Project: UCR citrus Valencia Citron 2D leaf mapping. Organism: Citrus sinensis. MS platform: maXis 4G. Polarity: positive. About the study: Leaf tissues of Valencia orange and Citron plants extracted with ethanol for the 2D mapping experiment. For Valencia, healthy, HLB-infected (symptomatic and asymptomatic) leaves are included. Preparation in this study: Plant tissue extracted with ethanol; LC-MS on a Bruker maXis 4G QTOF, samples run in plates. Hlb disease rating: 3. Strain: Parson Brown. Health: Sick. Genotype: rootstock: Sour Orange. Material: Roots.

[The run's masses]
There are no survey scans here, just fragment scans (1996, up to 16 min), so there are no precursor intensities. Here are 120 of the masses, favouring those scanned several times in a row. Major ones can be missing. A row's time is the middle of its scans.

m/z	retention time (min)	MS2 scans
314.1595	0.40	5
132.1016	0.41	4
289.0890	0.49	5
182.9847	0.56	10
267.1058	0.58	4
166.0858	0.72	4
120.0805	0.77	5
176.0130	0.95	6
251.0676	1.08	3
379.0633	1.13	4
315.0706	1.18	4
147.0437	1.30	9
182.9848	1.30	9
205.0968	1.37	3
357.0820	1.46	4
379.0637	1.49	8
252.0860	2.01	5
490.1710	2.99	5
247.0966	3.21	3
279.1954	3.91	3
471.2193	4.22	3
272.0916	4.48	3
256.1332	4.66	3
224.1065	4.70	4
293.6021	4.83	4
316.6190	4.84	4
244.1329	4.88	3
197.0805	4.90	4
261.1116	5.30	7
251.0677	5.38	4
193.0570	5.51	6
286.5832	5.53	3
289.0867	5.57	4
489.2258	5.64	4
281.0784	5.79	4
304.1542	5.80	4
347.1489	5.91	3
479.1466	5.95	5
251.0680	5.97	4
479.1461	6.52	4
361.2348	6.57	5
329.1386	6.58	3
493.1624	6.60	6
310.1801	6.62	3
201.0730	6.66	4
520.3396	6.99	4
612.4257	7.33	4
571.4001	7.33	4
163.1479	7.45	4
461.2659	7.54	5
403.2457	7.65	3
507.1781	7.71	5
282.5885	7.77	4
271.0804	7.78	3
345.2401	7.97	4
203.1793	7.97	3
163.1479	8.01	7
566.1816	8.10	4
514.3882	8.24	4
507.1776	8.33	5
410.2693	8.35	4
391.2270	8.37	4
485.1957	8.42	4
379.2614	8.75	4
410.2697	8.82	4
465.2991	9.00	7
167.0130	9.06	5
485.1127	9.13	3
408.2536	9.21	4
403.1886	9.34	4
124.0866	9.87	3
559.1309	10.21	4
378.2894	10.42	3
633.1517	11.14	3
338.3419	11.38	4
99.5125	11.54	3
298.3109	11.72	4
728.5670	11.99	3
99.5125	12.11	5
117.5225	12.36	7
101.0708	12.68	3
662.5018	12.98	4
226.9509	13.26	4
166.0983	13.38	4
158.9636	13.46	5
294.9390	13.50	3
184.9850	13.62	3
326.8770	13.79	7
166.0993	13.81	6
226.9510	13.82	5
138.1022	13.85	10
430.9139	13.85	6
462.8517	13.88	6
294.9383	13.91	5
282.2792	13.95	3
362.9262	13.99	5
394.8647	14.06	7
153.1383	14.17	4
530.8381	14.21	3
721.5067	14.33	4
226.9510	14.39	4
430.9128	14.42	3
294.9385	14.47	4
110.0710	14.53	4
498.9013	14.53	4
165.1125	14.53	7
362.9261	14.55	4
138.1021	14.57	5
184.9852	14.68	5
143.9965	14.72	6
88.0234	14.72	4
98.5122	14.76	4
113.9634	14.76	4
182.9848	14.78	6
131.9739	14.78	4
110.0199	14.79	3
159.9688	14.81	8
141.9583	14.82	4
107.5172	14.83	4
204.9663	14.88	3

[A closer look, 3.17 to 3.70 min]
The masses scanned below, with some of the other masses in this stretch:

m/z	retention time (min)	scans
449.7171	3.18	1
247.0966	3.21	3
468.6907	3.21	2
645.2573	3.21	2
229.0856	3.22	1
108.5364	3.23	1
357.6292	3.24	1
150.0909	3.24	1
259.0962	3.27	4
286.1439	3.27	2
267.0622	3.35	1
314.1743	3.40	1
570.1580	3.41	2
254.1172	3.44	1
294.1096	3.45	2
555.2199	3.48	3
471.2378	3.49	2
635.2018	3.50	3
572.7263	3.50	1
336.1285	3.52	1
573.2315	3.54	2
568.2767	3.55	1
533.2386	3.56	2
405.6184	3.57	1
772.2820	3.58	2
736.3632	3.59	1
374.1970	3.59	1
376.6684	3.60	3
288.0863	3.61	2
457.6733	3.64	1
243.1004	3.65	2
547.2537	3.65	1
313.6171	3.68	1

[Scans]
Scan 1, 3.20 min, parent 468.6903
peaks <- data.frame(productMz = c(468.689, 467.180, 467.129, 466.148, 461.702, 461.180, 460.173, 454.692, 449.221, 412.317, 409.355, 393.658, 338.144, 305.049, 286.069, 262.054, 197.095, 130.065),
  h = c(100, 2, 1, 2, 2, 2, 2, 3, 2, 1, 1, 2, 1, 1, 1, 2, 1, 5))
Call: Mass differences fit C2H5NO2 to 393.658. Small ions: 130.065 C9H8N+. No formula scored well. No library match.

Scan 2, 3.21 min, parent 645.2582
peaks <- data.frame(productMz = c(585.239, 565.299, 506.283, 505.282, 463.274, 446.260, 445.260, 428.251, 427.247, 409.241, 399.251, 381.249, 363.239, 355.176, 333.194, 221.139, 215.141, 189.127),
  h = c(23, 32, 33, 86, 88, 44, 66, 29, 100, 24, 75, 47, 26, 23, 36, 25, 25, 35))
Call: Likely formula C30H44O13S ([M+H]+, ion C30H45O13S+). This scan alone may not settle the call.
Annotated peaks: 585.239 C28H41O11S+ (loss of C2H4O2); 565.299 C30H45O10+ (loss of SO3); 399.251 C25H35O4+; 381.249 C18H37O8+; 363.239 C18H35O7+; 221.139 C10H21O5+; 189.127 C13H17O+

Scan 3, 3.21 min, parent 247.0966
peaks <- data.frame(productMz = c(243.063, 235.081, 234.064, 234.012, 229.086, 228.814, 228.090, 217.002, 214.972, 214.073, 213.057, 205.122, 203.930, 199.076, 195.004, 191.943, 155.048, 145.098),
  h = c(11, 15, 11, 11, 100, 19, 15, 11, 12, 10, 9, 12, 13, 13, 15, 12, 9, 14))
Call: Likely formula C14H14O4 ([M+H]+, ion C14H15O4+). Much of the strong signal is not assigned to this ion.

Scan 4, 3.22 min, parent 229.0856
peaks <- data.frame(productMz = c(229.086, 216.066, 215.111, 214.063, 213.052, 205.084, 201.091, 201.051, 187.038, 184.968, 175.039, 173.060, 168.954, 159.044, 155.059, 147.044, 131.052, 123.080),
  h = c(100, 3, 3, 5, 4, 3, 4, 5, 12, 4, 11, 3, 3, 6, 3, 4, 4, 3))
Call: The ion is C14H13O3+.

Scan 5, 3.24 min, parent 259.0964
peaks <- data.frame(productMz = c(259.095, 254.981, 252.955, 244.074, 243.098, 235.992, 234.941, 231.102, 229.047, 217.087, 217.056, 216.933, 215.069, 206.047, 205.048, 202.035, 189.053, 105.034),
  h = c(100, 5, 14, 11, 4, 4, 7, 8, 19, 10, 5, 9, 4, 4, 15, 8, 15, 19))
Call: The ion is C15H15O4+.

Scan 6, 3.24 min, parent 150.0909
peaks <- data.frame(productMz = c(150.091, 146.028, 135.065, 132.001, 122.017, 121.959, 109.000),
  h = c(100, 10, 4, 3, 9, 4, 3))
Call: Ion formula probably C9H12NO+. This scan alone may not settle the call.

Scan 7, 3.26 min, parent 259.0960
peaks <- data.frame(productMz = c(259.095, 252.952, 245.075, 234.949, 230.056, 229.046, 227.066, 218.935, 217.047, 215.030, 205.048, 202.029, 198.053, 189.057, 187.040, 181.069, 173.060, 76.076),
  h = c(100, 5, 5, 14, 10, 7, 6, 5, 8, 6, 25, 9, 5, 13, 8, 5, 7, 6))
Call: Likely formula C15H14O4 ([M+H]+, ion C15H15O4+).

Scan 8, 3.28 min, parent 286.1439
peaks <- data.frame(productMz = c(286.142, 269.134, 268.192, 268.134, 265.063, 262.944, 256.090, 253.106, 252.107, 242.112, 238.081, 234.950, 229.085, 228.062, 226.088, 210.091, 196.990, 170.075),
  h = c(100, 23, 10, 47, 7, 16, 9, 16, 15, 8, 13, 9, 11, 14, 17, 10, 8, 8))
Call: The ion is C17H20NO3+.

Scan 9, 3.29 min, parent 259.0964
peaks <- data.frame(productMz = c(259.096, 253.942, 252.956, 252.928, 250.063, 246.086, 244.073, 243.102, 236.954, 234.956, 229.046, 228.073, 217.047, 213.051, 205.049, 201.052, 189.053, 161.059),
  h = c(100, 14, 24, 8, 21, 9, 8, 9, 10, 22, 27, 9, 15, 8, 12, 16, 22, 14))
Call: Ion formula probably C15H15O4+.

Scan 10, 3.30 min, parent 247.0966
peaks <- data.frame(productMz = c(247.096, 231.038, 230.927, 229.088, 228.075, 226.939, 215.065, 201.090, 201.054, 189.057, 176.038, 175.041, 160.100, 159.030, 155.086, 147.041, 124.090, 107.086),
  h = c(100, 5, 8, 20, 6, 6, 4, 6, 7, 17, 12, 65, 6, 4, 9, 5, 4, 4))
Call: Likely formula C14H14O4 ([M+H]+, ion C14H15O4+).

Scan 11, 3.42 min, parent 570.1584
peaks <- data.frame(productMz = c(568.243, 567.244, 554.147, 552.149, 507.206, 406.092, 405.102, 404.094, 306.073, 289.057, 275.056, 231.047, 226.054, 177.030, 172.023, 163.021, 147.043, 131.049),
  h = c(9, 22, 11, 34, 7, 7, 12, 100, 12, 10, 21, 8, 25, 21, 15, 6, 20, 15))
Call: Mass differences fit H2O to 552.149. Tentative formulas, best first: C26H29NNaO12+ 0.67. The first would be C26H29NO12 as [M+Na]+. Assuming C26H29NNaO12+: fragment formulas: 552.149 C26H27NNaO11+, 289.057 C11H13O9+, 275.056 C14H11O6+, 231.047 C7H12NaO7+, 226.054 C6H12NO8+, 177.030 C11H6NaO+, 163.021 C3H8NaO6+, 147.043 C9H7O2+, 131.049 C9H7O+. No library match.

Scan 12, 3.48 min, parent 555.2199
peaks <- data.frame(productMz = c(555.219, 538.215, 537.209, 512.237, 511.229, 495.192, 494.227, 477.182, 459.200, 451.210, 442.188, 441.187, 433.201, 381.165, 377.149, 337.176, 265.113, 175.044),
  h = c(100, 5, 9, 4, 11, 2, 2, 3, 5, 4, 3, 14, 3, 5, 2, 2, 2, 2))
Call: Ion formula probably C28H36NaO10+.
Annotated peaks: 555.219 C28H36NaO10+ (precursor); 537.209 C28H34NaO9+ (loss of H2O); 511.229 C27H36NaO8+ (loss of CO2); 381.165 C21H26NaO5+ (loss of C7H10O5); 337.176 C20H26NaO3+

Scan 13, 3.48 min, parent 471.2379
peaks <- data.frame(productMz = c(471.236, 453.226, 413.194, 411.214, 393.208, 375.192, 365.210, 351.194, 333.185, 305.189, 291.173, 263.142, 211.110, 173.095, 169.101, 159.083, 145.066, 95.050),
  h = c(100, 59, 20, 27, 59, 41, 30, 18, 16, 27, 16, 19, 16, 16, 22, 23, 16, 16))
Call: The ion is C27H35O7+.
Annotated peaks: 471.236 C27H35O7+ (precursor); 453.226 C27H33O6+ (loss of H2O); 413.194 C24H29O6+ (loss of C3H6O); 411.214 C25H31O5+ (loss of C2H4O2); 393.208 C25H29O4+ (loss of C2H6O3); 375.192 C25H27O3+; 365.210 C24H29O3+ (loss of C3H6O4); 351.194 C23H27O3+ (loss of C4H8O4); 333.185 C23H25O2+ (loss of C4H10O5); 305.189 C22H25O+ (loss of C5H10O6); 291.173 C21H23O+ (loss of C6H12O6); 263.142 C19H19O+; 211.110 C15H15O+; 173.095 C12H13O+; 169.101 C13H13+; 95.050 C6H7O+

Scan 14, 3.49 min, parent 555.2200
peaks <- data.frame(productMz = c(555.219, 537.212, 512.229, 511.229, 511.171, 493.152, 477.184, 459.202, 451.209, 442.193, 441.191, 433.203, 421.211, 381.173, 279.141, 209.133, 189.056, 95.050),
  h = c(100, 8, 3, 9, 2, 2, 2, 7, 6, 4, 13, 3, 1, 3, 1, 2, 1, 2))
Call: Ion formula probably C28H36NaO10+.
Annotated peaks: 555.219 C28H36NaO10+ (precursor); 537.212 C28H34NaO9+ (loss of H2O); 511.229 C27H36NaO8+ (loss of CO2); 477.184 C26H30NaO7+ (loss of C2H6O3); 209.133 C16H17+; 189.056 C11H9O3+; 95.050 C6H7O+

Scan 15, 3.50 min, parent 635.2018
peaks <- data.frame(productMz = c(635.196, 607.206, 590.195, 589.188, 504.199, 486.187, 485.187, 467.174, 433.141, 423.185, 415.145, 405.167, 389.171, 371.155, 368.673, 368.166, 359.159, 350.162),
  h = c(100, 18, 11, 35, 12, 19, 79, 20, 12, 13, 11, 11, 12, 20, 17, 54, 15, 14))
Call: Mass differences fit CO to 607.206. Tentative formulas, best first: C36H31N2O9+ 0.18. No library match.

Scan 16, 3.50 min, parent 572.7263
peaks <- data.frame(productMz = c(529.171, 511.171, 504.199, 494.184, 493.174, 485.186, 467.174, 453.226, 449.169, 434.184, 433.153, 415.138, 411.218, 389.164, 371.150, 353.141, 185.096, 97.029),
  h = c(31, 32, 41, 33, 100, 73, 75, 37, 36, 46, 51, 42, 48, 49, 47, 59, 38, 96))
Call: No formula scored well. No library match.

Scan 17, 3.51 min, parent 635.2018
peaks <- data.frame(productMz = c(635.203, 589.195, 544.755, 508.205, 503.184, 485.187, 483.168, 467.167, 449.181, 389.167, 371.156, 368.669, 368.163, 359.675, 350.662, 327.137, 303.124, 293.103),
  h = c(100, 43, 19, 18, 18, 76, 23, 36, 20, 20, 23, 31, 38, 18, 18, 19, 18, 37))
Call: Mass differences fit CH2O2 to 589.195. No formula scored well. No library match.

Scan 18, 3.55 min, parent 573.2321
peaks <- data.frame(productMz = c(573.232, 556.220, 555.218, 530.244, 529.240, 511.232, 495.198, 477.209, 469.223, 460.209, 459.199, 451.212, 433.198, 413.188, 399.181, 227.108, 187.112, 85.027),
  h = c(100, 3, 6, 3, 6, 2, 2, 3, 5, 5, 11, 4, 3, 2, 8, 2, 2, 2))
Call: Ion formula probably C28H38NaO11+. Another ion of the same compound would help confirm this.
Annotated peaks: 573.232 C28H38NaO11+ (precursor); 555.218 C28H36NaO10+ (loss of H2O); 529.240 C27H38NaO9+ (loss of CO2); 511.232 C27H36NaO8+ (loss of CH2O3); 227.108 C15H15O2+; 187.112 C13H15O+

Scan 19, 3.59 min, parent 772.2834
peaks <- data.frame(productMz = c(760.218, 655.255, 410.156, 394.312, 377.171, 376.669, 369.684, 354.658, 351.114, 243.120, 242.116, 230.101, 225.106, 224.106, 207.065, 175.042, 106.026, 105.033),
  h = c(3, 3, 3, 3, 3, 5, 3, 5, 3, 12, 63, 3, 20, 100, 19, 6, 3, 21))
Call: Ion formula probably C38H46NO16+.
Annotated peaks: 242.116 C15H16NO2+; 224.106 C15H14NO+; 207.065 C11H11O4+; 105.033 C7H5O+

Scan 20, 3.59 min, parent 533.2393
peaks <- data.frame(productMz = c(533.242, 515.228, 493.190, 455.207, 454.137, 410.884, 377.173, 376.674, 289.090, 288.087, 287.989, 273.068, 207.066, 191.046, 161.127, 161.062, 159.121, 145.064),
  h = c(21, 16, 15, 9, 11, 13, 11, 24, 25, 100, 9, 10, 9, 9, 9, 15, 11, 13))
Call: The ion is C28H37O10+. This scan alone may not settle the call. Much of the strong signal is not assigned to this ion.

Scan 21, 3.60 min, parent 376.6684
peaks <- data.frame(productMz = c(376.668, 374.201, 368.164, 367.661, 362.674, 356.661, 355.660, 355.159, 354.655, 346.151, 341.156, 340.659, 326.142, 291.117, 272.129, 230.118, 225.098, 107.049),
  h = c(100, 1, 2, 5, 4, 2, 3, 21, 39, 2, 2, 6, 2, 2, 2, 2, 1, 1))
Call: Reads as inorganic or metal-containing ion. This scan alone may not settle the call.

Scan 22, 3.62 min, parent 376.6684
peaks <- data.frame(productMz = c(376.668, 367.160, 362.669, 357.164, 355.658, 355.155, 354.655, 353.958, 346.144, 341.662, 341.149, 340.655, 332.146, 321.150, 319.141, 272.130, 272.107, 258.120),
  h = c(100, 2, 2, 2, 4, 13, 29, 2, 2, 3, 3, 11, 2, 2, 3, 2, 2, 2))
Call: Reads as inorganic or metal-containing ion. This scan alone may not settle the call.

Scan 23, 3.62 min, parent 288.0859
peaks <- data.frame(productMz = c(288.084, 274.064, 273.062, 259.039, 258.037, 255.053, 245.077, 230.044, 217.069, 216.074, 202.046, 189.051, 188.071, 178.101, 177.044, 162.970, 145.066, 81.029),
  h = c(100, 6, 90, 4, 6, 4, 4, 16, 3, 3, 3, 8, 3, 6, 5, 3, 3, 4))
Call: Likely formula C15H13NO5 ([M+H]+, ion C15H14NO5+). This scan alone may not settle the call.
Annotated peaks: 288.084 C15H14NO5+ (precursor); 230.044 C12H8NO4+ (loss of C3H6O)

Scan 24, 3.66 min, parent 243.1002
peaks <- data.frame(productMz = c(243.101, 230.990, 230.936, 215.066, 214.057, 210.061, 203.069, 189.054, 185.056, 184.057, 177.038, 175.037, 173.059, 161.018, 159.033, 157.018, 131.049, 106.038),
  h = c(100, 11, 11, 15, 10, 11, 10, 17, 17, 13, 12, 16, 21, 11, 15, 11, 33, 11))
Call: The ion is C15H15O3+. This scan alone may not settle the call.

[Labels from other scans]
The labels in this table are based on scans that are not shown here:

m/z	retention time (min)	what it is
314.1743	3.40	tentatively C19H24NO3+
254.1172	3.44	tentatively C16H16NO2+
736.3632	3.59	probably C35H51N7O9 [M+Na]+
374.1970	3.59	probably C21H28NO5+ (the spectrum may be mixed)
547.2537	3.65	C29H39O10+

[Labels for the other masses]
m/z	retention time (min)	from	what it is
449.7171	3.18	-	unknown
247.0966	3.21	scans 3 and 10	probably C14H14O4 [M+H]+ (the spectrum may be mixed)
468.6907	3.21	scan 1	unknown
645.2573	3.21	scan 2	probably C30H44O13S [M+H]+
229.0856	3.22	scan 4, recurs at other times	probably C14H13O3+ (perhaps background, or a peak's tail)
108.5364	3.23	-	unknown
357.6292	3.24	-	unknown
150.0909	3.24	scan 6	tentatively C9H12NO+
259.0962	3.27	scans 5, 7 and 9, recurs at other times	probably C15H14O4 [M+H]+ (perhaps background, or a peak's tail)
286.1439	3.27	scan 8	probably C17H20NO3+
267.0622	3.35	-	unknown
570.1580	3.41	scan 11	unknown
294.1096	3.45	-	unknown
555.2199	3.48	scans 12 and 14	tentatively C28H36NaO10+
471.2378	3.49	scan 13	C27H35O7+
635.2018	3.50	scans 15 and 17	unknown
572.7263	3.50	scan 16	unknown
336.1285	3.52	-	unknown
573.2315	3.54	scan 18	tentatively C28H38NaO11+
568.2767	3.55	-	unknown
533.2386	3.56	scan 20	probably C28H37O10+ (the spectrum may be mixed)
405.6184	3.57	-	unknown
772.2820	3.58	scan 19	tentatively C38H46NO16+
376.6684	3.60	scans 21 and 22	probably an inorganic or metal-containing ion
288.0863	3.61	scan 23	probably C15H13NO5 [M+H]+
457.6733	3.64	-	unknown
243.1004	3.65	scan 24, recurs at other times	probably C15H15O3+ (perhaps background, or a peak's tail)
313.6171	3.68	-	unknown